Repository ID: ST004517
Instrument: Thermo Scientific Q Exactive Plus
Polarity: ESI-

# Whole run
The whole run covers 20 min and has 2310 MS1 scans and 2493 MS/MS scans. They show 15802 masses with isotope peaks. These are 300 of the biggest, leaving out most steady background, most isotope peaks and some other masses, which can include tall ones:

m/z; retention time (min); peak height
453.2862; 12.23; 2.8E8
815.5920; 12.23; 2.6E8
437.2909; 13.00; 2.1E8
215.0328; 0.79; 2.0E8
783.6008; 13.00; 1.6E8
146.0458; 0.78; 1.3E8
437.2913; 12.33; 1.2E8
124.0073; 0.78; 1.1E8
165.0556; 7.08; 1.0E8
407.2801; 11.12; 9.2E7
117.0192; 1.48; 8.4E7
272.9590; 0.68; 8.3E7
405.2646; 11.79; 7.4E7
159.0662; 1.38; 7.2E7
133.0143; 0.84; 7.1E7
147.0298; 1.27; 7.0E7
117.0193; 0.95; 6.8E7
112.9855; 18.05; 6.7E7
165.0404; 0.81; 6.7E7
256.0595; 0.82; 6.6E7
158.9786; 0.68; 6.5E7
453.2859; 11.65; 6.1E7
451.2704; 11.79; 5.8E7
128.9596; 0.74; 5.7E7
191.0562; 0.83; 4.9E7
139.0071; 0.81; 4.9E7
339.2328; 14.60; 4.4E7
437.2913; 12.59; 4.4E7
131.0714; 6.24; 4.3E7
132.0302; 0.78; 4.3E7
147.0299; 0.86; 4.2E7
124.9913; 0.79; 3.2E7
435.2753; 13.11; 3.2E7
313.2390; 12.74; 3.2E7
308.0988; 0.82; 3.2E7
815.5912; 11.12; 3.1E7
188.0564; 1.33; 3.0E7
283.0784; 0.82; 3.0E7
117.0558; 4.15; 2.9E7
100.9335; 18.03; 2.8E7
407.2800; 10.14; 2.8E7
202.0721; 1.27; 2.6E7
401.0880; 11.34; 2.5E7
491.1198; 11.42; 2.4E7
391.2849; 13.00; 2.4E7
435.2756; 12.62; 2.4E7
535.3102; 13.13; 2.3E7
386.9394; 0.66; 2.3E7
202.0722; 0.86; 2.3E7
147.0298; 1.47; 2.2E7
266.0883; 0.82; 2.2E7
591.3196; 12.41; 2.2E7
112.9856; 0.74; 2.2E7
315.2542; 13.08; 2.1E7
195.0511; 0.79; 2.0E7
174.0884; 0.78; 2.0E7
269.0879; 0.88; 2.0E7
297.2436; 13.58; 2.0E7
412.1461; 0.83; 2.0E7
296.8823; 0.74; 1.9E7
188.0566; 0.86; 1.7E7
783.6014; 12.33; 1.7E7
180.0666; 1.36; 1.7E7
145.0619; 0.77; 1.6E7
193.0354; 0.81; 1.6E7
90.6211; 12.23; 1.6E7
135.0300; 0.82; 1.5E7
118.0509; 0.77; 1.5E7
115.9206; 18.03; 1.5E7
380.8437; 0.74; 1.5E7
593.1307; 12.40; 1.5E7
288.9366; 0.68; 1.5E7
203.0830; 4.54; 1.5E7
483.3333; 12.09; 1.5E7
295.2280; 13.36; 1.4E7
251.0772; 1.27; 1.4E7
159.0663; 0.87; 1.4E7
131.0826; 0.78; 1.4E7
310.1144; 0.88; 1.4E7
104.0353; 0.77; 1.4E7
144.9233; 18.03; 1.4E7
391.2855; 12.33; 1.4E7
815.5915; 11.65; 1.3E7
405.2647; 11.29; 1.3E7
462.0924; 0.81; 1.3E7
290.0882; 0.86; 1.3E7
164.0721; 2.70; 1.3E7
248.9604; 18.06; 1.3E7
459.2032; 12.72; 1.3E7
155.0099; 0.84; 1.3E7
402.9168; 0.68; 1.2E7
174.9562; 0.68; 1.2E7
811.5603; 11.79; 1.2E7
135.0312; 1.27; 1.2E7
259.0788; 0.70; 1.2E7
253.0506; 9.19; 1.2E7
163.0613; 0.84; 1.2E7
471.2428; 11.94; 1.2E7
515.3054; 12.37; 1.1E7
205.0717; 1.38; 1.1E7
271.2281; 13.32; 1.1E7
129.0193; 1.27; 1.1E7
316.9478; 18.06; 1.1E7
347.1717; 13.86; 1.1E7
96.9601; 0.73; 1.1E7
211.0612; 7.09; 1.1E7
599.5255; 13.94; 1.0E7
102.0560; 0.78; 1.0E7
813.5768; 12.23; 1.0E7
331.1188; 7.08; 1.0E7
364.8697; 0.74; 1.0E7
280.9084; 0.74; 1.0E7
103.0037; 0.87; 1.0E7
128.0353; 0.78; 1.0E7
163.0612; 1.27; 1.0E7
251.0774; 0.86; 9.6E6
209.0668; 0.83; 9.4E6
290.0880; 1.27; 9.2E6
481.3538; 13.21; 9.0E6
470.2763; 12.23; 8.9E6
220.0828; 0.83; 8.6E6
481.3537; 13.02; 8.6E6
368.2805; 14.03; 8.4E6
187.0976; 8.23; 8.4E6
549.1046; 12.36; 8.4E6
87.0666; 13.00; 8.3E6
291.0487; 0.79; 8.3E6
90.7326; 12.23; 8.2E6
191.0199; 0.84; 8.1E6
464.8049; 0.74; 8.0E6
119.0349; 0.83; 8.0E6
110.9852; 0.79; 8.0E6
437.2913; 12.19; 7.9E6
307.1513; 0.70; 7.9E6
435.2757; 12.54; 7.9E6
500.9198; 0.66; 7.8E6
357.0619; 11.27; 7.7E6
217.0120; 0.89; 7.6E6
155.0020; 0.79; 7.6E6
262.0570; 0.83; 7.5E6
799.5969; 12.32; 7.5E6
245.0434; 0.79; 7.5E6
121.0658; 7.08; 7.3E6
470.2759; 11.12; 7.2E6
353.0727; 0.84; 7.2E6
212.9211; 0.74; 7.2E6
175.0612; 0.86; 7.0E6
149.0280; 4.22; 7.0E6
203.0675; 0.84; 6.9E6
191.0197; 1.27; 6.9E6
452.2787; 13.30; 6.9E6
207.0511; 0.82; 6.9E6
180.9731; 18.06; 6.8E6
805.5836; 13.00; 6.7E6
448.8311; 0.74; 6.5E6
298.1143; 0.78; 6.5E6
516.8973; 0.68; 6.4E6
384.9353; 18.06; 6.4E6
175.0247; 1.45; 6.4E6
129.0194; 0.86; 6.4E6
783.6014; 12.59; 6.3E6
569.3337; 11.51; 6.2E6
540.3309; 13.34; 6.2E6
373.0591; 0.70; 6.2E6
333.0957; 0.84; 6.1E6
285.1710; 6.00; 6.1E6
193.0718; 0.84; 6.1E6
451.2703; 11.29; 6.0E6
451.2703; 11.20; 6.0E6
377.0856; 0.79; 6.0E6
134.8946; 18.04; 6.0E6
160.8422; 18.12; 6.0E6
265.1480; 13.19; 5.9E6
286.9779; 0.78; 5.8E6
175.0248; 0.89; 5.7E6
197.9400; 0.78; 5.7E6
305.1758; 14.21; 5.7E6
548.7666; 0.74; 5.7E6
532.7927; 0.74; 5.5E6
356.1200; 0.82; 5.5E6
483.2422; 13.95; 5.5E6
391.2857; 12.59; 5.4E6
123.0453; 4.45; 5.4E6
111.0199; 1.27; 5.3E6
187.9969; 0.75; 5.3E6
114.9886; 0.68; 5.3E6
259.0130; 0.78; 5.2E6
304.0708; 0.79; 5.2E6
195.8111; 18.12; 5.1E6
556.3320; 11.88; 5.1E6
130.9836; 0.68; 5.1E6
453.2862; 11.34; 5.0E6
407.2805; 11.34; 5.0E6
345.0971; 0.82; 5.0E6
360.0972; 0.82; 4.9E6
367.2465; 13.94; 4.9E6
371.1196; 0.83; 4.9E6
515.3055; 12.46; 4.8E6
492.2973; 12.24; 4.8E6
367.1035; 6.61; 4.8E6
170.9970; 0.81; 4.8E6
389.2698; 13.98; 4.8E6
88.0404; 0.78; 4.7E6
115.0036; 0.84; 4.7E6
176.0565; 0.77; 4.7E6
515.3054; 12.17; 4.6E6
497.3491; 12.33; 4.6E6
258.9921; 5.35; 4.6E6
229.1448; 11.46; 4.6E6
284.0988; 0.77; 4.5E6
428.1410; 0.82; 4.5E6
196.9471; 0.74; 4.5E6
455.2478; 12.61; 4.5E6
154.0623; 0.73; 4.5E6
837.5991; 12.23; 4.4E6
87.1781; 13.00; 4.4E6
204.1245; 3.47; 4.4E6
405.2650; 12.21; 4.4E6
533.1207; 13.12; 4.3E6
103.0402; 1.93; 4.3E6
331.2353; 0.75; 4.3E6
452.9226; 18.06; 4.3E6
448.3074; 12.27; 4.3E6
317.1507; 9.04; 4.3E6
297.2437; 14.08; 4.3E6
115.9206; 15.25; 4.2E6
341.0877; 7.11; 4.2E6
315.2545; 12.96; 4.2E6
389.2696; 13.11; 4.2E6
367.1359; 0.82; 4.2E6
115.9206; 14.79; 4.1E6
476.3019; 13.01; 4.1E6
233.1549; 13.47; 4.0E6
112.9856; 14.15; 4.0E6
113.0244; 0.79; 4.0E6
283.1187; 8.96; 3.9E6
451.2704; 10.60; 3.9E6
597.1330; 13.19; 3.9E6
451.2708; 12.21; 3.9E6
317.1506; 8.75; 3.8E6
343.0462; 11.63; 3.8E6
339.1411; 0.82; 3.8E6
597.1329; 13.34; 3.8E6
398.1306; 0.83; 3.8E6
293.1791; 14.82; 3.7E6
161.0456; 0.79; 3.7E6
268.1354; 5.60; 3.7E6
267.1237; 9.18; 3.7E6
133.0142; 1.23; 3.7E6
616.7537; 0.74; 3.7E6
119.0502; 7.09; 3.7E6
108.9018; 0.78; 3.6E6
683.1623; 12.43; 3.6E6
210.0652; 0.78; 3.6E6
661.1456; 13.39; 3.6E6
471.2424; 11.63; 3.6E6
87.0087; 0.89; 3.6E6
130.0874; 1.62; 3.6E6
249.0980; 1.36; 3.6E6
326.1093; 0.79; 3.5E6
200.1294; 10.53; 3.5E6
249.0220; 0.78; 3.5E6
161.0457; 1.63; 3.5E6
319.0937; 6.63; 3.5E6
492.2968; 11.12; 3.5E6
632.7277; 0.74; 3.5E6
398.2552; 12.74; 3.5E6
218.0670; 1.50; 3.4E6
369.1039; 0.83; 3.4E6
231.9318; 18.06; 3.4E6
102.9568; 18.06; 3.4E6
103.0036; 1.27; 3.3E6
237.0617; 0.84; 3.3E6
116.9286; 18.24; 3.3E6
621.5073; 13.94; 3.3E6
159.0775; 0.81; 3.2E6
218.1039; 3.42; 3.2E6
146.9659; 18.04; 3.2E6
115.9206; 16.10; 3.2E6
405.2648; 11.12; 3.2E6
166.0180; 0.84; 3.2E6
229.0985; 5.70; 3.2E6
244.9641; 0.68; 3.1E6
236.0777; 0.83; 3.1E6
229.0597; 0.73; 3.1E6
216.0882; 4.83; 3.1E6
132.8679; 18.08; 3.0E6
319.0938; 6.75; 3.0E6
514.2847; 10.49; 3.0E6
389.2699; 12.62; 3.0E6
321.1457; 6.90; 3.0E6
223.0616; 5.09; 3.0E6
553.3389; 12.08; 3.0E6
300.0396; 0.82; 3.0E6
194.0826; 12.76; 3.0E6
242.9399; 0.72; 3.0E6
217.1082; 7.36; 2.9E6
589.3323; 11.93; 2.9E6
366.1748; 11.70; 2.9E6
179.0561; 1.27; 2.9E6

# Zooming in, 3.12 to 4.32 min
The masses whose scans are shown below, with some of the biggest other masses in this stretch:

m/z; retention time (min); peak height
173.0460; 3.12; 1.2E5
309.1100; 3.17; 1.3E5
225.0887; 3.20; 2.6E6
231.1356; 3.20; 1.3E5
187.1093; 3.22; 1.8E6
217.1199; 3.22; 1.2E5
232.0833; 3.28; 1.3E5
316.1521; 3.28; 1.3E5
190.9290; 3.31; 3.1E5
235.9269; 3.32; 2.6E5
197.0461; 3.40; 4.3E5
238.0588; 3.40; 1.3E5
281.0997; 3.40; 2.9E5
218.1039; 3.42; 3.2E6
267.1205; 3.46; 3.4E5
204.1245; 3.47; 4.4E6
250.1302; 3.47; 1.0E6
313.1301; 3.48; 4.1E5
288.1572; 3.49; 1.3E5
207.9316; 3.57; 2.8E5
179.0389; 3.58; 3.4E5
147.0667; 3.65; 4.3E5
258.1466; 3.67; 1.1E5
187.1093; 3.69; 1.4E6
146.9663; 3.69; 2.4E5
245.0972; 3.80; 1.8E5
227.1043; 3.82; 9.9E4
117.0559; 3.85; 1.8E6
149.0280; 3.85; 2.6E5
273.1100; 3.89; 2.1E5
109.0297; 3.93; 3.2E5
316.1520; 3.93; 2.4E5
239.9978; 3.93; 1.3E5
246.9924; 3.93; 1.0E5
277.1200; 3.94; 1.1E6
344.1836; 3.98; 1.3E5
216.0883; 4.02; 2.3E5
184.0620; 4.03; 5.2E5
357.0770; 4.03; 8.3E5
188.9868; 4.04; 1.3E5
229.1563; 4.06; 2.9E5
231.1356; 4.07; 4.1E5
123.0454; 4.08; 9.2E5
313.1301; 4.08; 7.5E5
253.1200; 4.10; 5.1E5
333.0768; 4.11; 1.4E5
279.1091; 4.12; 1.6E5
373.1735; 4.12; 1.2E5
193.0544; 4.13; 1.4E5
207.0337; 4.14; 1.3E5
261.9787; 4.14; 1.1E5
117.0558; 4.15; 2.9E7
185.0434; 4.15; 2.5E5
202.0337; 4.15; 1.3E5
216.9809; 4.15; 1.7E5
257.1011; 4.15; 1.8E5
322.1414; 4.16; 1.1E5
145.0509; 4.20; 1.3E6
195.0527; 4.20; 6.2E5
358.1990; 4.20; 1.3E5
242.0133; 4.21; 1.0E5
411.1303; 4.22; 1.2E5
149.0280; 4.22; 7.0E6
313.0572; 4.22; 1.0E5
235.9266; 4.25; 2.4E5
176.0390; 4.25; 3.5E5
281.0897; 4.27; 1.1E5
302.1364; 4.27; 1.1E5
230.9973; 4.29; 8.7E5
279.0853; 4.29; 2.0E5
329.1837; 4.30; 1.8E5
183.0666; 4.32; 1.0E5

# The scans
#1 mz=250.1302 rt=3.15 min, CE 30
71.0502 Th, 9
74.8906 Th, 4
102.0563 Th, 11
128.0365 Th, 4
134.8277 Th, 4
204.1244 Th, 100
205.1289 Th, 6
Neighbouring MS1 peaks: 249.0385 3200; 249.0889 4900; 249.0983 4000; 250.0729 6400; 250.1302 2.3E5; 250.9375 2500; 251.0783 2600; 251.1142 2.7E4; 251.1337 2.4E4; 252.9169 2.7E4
Ion formula C10H20NO6-; adduct and structure open.
Peak assignments:
  71.0502 C4H7O-
  102.0563 C4H8NO2-
  204.1244 C9H18NO4-

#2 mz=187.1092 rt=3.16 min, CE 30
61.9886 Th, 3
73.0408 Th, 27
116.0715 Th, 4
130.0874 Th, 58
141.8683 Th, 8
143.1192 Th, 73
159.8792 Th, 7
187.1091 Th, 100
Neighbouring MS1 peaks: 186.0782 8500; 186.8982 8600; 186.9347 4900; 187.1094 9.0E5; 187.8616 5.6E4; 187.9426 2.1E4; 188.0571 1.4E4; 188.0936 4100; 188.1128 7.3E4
[M-H]- of C8H16N2O3; a weak lead is Gly-Leu, CC(C)CC(NC(=O)CN)C(=O)O or something close to it. Likely class: Carboxylic acids and derivatives.
Peak assignments:
  73.0408 C2H5N2O-
  116.0715 C5H10NO2-
  130.0874 C6H12NO2-
  143.1192 C7H15N2O-
  187.1091 C8H15N2O3- precursor

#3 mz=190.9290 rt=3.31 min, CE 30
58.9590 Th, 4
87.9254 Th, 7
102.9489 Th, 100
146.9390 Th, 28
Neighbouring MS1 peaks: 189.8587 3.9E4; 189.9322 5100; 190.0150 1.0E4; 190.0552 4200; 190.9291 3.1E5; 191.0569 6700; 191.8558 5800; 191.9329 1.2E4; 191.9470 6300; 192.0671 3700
Reads as inorganic or metal-containing ion.

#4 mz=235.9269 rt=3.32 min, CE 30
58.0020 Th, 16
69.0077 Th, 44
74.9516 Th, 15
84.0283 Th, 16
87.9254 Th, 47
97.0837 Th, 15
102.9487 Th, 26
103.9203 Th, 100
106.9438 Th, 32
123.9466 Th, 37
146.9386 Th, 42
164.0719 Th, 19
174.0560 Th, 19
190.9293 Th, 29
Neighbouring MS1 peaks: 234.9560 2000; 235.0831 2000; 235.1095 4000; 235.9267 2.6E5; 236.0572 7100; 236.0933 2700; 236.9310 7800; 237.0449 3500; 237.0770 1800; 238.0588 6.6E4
Reads as inorganic or metal-containing ion.

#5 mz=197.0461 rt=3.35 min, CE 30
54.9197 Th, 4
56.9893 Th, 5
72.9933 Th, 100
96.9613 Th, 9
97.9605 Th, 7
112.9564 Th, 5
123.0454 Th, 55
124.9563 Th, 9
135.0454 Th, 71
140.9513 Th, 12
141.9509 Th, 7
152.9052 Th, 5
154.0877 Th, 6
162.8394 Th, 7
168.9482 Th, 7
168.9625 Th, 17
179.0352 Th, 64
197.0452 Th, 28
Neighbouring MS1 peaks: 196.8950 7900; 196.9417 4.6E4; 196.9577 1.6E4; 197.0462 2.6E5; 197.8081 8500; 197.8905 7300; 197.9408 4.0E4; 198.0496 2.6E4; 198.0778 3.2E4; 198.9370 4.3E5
Best ion formula, uncertain: C9H9O5-. Another ion of the same compound would help confirm this.
Peak assignments:
  72.9933 C2HO3-
  123.0454 C7H7O2-
  135.0454 C8H7O2-
  179.0352 C9H7O4-
  197.0452 C9H9O5- precursor

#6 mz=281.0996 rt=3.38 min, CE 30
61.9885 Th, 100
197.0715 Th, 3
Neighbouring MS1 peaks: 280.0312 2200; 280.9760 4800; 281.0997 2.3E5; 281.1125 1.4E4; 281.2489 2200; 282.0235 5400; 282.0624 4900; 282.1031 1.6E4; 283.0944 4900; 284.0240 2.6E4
Ion formula C9H17N2O8-; adduct and structure open. A better scan would help confirm this.

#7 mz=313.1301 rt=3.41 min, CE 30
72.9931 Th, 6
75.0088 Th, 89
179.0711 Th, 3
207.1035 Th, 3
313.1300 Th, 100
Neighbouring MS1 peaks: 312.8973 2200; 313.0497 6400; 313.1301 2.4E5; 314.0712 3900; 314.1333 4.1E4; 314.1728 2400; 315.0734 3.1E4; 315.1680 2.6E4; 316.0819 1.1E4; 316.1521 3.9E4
Ion C15H21O7-, likely [M-H]- of C15H22O7; structure open.
Peak assignments:
  72.9931 C2HO3-
  75.0088 C2H3O3-
  313.1300 C15H21O7- precursor

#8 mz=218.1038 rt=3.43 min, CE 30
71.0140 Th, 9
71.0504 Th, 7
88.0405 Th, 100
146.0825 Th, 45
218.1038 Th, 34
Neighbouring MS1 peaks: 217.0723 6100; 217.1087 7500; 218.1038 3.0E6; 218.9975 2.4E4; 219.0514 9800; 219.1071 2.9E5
pantothenic acid, C9H17NO5, [M-H]-, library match (level 2). SMILES CC(C)(CO)C(O)C(=O)NCCC(=O)O. Belongs to Organic oxygen compounds > Organooxygen compounds.
Peak assignments:
  71.0140 C3H3O2-
  71.0504 C4H7O-
  88.0405 C3H6NO2-
  146.0825 C6H12NO3-
  218.1038 C9H16NO5- precursor

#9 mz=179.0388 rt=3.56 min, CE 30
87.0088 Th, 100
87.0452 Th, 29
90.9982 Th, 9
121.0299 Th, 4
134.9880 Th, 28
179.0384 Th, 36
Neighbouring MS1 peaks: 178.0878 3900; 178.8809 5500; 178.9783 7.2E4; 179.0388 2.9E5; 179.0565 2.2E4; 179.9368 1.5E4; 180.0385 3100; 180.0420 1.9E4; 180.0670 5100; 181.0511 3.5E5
Best ion formula, uncertain: C6H11O4S-.
Ranked candidates for C5H10O2S [M+HCOO]-:
  Ethyl 3-mercaptopropionate, CCOC(=O)CCS: 0.29
  Ethyl (methylthio)acetate, CCOC(=O)CSC: 0.04
  something else: 0.67
Peak assignments:
  87.0088 C3H3O3-
  87.0452 C4H7O2-
  179.0384 C6H11O4S- precursor

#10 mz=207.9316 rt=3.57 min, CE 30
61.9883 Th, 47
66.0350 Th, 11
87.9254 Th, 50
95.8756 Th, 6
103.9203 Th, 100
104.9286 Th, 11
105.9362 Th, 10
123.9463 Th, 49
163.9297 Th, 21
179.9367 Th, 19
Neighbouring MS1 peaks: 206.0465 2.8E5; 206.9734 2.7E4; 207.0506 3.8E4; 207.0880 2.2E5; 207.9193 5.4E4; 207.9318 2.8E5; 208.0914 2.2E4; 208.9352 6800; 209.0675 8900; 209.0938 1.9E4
Reads as inorganic or metal-containing ion.

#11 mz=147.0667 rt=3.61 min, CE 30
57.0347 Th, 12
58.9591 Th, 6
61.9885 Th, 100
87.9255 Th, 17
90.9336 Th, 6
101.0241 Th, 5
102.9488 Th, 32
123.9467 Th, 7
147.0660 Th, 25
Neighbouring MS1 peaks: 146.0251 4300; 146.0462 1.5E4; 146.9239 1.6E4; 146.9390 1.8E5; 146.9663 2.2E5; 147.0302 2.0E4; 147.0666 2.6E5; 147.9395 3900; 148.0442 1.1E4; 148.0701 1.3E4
Ion formula C6H11O4-; adduct and structure open. Much of the strong signal is not assigned to this ion. The spectrum may be mixed.

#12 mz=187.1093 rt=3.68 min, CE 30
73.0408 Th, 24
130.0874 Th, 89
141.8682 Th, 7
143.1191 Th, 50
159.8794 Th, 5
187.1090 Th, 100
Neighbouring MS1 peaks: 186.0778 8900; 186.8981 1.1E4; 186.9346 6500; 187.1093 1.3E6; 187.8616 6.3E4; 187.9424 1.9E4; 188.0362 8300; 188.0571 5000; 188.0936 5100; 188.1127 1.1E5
[M-H]- of C8H16N2O3; a weak lead is Gly-Leu, CC(C)CC(NC(=O)CN)C(=O)O or something close to it. Likely class: Carboxylic acids and derivatives.
Peak assignments:
  73.0408 C2H5N2O-
  130.0874 C6H12NO2-
  143.1191 C7H15N2O-
  187.1090 C8H15N2O3- precursor

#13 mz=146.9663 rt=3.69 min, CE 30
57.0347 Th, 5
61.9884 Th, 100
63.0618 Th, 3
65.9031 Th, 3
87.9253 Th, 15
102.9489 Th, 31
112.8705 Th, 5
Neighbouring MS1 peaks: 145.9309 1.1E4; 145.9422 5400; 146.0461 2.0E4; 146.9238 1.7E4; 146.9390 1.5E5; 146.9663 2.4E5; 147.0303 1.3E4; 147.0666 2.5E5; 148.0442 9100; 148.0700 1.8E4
Reads as inorganic or metal-containing ion. A better scan would help confirm this. The spectrum may be mixed.

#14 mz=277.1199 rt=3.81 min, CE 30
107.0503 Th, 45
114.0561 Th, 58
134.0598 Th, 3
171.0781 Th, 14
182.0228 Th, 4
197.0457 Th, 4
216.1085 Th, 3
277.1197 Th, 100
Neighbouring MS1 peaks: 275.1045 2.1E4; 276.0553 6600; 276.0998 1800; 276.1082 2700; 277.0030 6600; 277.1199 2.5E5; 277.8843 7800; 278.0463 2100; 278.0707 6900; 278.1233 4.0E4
Likely tyrosyl-proline, NC(Cc1ccc(O)cc1)C(=O)N1CCCC1C(=O)O or a close isomer (C14H18N2O4, [M-H]-). Likely class: Carboxylic acids and derivatives.
Peak assignments:
  107.0503 C7H7O-
  114.0561 C5H8NO2-
  171.0781 C7H11N2O3-
  277.1197 C14H17N2O4- precursor

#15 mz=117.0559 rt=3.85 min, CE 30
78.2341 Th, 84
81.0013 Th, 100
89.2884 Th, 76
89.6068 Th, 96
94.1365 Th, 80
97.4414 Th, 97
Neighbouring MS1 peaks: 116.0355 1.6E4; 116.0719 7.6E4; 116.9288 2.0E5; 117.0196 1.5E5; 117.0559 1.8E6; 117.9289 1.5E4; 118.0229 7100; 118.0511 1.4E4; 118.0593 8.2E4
Ion formula C5H9O3-; adduct and structure open. A better scan would help confirm this. Much of the strong signal is not assigned to this ion.

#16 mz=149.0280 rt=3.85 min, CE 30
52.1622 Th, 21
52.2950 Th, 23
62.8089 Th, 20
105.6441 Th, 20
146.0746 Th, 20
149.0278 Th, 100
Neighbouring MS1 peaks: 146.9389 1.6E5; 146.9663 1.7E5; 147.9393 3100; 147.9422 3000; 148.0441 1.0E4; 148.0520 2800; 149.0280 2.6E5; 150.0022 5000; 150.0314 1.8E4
Ion formula C5H9O3S-; adduct and structure open. A better scan would help confirm this. Much of the strong signal is not assigned to this ion.

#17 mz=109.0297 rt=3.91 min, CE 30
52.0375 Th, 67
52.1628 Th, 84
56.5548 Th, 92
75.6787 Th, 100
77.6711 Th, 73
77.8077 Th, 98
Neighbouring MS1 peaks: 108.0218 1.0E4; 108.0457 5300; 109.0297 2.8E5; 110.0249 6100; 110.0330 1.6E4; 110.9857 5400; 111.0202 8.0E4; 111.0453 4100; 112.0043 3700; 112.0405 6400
Best ion formula, uncertain: C6H5O2-. May be an in-source fragment. Much of the strong signal is not assigned to this ion.

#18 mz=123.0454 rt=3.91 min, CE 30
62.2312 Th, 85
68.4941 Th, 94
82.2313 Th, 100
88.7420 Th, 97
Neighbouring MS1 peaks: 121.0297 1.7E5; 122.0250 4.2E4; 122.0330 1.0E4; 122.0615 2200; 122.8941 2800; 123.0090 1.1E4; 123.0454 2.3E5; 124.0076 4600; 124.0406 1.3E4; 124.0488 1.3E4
Ion formula C7H7O2-; adduct and structure open. A better scan would help confirm this. Much of the strong signal is not assigned to this ion.

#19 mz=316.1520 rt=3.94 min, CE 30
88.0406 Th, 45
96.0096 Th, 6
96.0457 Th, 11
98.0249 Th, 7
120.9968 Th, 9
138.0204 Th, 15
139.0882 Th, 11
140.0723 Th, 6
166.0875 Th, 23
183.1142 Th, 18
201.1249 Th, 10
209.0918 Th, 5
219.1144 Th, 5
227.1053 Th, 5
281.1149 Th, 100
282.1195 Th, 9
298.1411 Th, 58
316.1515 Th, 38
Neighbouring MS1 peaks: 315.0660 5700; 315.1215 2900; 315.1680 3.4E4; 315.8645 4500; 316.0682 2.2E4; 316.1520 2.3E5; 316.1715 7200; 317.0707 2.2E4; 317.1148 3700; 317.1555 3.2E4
Ion C13H22N3O6-, likely [M-H]- of C13H23N3O6; structure open. Likely class: Polypeptides.
Peak assignments:
  88.0406 C3H6NO2-
  96.0096 C4H2NO2-
  96.0457 C5H6NO-
  98.0249 C4H4NO2-
  138.0204 C6H4NO3-
  139.0882 C7H11N2O-
  140.0723 C7H10NO2-
  166.0875 C9H12NO2-
  183.1142 C9H15N2O2-
  201.1249 C9H17N2O3-
  219.1144 C12H15N2O2-
  281.1149 C13H17N2O5-
  298.1411 C13H20N3O5-
  316.1515 C13H22N3O6- precursor

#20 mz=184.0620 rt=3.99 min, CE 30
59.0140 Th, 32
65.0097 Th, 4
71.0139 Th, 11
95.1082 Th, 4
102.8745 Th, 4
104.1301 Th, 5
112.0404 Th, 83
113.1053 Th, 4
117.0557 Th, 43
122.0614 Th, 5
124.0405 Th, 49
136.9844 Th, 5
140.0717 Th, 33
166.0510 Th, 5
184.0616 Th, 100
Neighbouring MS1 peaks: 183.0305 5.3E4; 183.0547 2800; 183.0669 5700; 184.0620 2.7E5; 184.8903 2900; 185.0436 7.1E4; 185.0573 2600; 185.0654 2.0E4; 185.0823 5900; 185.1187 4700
Ion formula C8H10NO4-; adduct and structure open.
Peak assignments:
  59.0140 C2H3O2-
  71.0139 C3H3O2-
  112.0404 C5H6NO2-
  117.0557 C5H9O3-
  122.0614 C7H8NO-
  124.0405 C6H6NO2-
  140.0717 C7H10NO2-
  166.0510 C8H8NO3-
  184.0616 C8H10NO4- precursor

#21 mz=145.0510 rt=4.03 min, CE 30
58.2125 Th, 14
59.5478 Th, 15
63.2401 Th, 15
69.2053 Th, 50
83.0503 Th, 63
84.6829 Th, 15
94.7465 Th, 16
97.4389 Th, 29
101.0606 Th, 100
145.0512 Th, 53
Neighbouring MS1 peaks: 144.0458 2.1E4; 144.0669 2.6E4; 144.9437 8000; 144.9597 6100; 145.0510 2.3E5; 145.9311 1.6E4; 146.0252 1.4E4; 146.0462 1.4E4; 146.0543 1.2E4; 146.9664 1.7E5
Ion formula C6H9O4-; adduct and structure open.
Peak assignments:
  83.0503 C5H7O-
  101.0606 C5H9O2-
  145.0512 C6H9O4- precursor

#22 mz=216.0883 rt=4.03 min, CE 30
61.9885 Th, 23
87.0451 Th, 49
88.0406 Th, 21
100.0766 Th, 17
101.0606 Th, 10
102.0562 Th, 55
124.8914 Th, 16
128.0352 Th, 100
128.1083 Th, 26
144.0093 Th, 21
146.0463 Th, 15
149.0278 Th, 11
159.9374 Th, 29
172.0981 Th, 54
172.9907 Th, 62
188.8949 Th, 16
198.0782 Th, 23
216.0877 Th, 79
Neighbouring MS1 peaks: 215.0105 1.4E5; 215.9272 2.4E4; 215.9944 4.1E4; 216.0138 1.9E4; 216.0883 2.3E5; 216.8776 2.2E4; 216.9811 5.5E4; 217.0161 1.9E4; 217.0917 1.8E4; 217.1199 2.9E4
Ion formula C9H14NO5-; adduct and structure open. Likely class: Carboxylic acids and derivatives.
Peak assignments:
  87.0451 C4H7O2-
  88.0406 C3H6NO2-
  100.0766 C5H10NO-
  101.0606 C5H9O2-
  102.0562 C4H8NO2-
  128.0352 C5H6NO3-
  128.1083 C7H14NO-
  146.0463 C5H8NO4-
  172.0981 C8H14NO3-
  216.0877 C9H14NO5- precursor

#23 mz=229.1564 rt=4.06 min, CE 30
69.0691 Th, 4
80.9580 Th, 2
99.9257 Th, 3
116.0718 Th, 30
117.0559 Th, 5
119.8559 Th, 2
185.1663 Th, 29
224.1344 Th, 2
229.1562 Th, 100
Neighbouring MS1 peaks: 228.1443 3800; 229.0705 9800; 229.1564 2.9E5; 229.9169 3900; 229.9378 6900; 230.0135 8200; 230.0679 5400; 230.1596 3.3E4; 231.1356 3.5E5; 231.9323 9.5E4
Ion C11H21N2O3-, likely [M-H]- of C11H22N2O3; structure open. Likely class: Carboxylic acids and derivatives.
Ranked candidates for C11H22N2O3 [M-H]-:
  Leucylvaline, CC(C)CC(N)C(=O)NC(C(=O)O)C(C)C: 0.12
  H-Ile-Val-OH, CCC(C)C(N)C(=O)NC(C(=O)O)C(C)C: 0.04
  something else: 0.84
Peak assignments:
  116.0718 C5H10NO2-
  117.0559 C5H9O3-
  185.1663 C10H21N2O-
  229.1562 C11H21N2O3- precursor

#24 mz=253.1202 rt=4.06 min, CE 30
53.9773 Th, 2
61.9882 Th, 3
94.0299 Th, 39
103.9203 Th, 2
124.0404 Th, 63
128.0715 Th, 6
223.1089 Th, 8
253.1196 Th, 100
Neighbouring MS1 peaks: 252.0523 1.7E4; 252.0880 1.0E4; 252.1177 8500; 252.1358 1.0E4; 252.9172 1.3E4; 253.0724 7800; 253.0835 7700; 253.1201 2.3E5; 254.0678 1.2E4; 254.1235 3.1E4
Ion C12H17N2O4-, likely [M-H]- of C12H18N2O4; structure open.
Ranked candidates for C12H18N2O4 [M-H]-:
  pyrraline, NC(CCCCn1c(C=O)ccc1CO)C(=O)O: 0.23
  Pyridosine, Cc1cc(=O)c(O)cn1CCCCC(N)C(=O)O: 0.06
  NC(CCCC[n+]1cc([O-])cc(CO)c1)C(=O)O: 0.03
  CCCCC(Nn1c(C=O)ccc1CO)C(=O)O: 0.03
  something else: 0.65
Peak assignments:
  94.0299 C5H4NO-
  124.0404 C6H6NO2-
  128.0715 C6H10NO2-
  223.1089 C11H15N2O3-
  253.1196 C12H17N2O4- precursor

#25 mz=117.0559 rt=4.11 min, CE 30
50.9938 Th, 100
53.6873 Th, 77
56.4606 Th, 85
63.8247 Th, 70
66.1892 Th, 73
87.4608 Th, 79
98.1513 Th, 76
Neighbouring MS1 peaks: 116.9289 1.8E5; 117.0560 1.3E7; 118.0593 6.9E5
Ion formula C5H9O3-; adduct and structure open. A better scan would help confirm this. Much of the strong signal is not assigned to this ion.

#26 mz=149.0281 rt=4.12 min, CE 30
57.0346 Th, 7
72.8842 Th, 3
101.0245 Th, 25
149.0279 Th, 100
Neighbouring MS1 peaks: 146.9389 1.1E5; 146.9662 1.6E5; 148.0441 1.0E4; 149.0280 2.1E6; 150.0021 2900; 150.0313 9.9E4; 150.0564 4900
[M-H]- of C5H10O3S; a weak lead is 2-hydroxy-4-(methylthio)butanoate, CSCCC(O)C(=O)O or something close to it.
Ranked candidates for C5H10O3S [M-H]-:
  2-hydroxy-4-(methylthio)butanoate, CSCCC(O)C(=O)O: 0.48
  4-hydroxy-3-methylsulfanylbutanoic acid, CSC(CO)CC(=O)O: 0.15
  2-hydroxy-2-methyl-3-methylsulfanylpropanoic acid, CSCC(C)(O)C(=O)O: 0.06
  something else: 0.31
Peak assignments:
  57.0346 C3H5O-
  101.0245 C4H5O3-
  149.0279 C5H9O3S- precursor

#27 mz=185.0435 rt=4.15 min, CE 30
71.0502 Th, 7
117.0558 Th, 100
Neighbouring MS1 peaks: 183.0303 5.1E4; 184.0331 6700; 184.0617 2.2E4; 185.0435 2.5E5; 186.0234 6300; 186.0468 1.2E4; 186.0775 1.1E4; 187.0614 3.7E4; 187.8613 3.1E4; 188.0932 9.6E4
Comes out with scan 25, and together they fit one molecule, C5H10O3, as [M-H]- there and [M-H+HCOONa]- here. That would make the ion C6H10NaO5-.
Peak assignments:
  71.0502 C4H7O-
  117.0558 C5H9O3-

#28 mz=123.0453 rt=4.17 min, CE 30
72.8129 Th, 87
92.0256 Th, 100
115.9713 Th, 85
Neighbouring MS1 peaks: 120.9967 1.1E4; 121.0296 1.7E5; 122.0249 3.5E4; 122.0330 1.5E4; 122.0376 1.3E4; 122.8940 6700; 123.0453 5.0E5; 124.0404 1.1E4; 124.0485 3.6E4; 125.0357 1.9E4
Ion formula C7H7O2-; adduct and structure open. A better scan would help confirm this. Much of the strong signal is not assigned to this ion.

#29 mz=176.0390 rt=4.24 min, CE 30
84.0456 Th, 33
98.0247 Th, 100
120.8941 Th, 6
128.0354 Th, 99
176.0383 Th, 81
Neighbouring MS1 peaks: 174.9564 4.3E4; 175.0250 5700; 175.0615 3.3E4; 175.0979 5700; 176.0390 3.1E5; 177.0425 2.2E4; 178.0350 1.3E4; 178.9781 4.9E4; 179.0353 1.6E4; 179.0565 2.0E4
[M-H]- of C6H11NO3S, probably N-formyl-l-methionine, CSCCC(NC=O)C(=O)O. Likely class: Carboxylic acids and derivatives.
Ranked candidates for C6H11NO3S [M-H]-:
  N-formyl-l-methionine, CSCCC(NC=O)C(=O)O: 0.74
  something else: 0.26
Peak assignments:
  84.0456 C4H6NO-
  98.0247 C4H4NO2-
  128.0354 C5H6NO3-
  176.0383 C6H10NO3S- precursor

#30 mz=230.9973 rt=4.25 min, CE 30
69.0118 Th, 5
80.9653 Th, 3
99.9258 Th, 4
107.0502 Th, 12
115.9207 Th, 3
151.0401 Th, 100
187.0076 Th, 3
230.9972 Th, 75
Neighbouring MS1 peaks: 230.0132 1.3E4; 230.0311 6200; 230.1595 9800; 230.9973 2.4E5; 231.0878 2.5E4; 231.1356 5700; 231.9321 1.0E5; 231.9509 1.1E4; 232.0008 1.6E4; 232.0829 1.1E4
Ion C8H7O6S-, likely [M-H]- of C8H8O6S; structure open.
Ranked candidates for C8H8O6S [M-H]-:
  2-[4-(sulfooxy)phenyl]acetic acid, O=C(O)Cc1ccc(OS(=O)(=O)O)cc1: 0.30
  3-Hydroxyphenylaceitic acid sulfate, O=C(O)Cc1cccc(OS(=O)(=O)O)c1: 0.04
  something else: 0.66
Peak assignments:
  107.0502 C7H7O-
  151.0401 C8H7O3-
  230.9972 C8H7O6S- precursor

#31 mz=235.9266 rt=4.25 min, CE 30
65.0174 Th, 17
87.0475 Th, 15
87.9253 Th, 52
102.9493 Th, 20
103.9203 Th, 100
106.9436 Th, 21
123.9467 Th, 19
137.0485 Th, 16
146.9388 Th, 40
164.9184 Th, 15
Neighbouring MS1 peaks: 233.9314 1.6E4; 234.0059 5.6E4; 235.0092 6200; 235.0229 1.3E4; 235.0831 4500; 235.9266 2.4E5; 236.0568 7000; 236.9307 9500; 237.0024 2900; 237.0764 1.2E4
Reads as inorganic or metal-containing ion.

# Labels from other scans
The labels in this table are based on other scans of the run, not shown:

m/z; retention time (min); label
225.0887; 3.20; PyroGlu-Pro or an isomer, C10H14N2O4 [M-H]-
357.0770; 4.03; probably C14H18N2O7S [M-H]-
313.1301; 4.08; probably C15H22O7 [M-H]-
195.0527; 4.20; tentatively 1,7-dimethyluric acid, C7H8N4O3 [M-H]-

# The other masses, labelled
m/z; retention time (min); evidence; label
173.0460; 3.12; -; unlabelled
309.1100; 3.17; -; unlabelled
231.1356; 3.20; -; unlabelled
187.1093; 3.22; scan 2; tentatively Gly-Leu or an isomer, C8H16N2O3 [M-H]-
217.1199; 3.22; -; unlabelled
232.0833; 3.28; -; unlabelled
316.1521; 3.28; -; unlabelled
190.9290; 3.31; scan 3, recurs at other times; probably an inorganic or metal-containing ion (perhaps background, or a peak's tail)
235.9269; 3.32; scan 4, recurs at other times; probably an inorganic or metal-containing ion (perhaps background, or a peak's tail)
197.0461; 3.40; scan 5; tentatively C9H9O5-
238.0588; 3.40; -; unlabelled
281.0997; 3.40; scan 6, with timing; probably [M+NO3]- of the molecule that gives 218.1039 (putatively pantothenic acid)
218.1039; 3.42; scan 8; putatively pantothenic acid, C9H17NO5 [M-H]-
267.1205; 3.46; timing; probably [M+NO3]- of the molecule that gives 250.1302 (C9H19NO4)
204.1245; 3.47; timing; probably [M-H]- of the molecule that gives 250.1302 (C9H19NO4)
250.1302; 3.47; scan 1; C10H20NO6-, which with 204.1245 and 267.1205 fits [M+HCOO]- of C9H19NO4
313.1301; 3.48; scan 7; probably C15H22O7 [M-H]-
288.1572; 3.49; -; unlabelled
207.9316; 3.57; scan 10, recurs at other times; probably an inorganic or metal-containing ion (perhaps background, or a peak's tail)
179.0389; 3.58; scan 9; tentatively C6H11O4S-
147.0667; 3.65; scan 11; probably C6H11O4- (the spectrum may be mixed)
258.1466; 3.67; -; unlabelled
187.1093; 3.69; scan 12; tentatively Gly-Leu or an isomer, C8H16N2O3 [M-H]-
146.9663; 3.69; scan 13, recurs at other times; probably an inorganic or metal-containing ion (perhaps background, or a peak's tail)
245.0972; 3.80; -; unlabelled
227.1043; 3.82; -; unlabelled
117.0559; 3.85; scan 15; probably C5H9O3- (the spectrum may be mixed)
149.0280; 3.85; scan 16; probably C5H9O3S- (the spectrum may be mixed)
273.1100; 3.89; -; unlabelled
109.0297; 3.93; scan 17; tentatively C6H5O2- (the spectrum may be mixed)
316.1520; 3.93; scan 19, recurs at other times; probably C13H23N3O6 [M-H]- (perhaps background, or a peak's tail)
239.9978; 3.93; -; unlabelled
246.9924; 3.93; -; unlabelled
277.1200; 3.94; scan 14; likely tyrosyl-proline or an isomer, C14H18N2O4 [M-H]-
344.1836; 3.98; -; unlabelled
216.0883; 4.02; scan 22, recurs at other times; C9H14NO5- (perhaps background, or a peak's tail)
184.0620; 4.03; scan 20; C8H10NO4-
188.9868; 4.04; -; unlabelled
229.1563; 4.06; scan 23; probably C11H22N2O3 [M-H]-
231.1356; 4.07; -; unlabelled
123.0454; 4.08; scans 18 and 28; probably C7H7O2- (the spectrum may be mixed)
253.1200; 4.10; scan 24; probably C12H18N2O4 [M-H]-
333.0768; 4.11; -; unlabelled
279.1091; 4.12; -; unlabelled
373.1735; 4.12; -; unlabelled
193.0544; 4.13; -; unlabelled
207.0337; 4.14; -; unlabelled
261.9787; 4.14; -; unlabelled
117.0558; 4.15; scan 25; probably C5H9O3- (the spectrum may be mixed), which with 185.0434 and 257.1011 fits [M-H]- of C5H10O3
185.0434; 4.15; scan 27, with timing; probably [M-H+HCOONa]- of the molecule that gives 117.0558 (C5H10O3)
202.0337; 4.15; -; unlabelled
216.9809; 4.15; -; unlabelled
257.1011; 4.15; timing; probably [2M+Na-2H]- of the molecule that gives 117.0558 (C5H10O3)
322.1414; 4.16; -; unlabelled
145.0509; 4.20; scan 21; C6H9O4-
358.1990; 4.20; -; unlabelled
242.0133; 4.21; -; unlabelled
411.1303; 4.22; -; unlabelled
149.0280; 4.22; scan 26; tentatively 2-hydroxy-4-(methylthio)butanoate or an isomer, C5H10O3S [M-H]-
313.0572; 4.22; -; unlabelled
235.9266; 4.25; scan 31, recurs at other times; probably an inorganic or metal-containing ion (perhaps background, or a peak's tail)
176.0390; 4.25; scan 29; likely N-formyl-l-methionine, C6H11NO3S [M-H]-
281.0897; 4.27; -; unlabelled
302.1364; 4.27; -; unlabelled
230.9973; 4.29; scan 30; probably C8H8O6S [M-H]-
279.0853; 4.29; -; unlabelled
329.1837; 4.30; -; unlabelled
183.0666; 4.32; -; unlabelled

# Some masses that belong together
- At 3.42 min, 2 masses probably come from one molecule, putatively pantothenic acid (C9H17NO5): 218.1039 [M-H]- and 281.0997 [M+NO3]-.
- At 3.47 min, 3 masses probably come from one molecule, C9H19NO4: 250.1302 [M+HCOO]-, 204.1245 [M-H]- and 267.1205 [M+NO3]-.
- At 4.15 min, 3 masses probably come from one molecule, C5H10O3: 117.0558 [M-H]-, 185.0434 [M-H+HCOONa]- and 257.1011 [2M+Na-2H]-.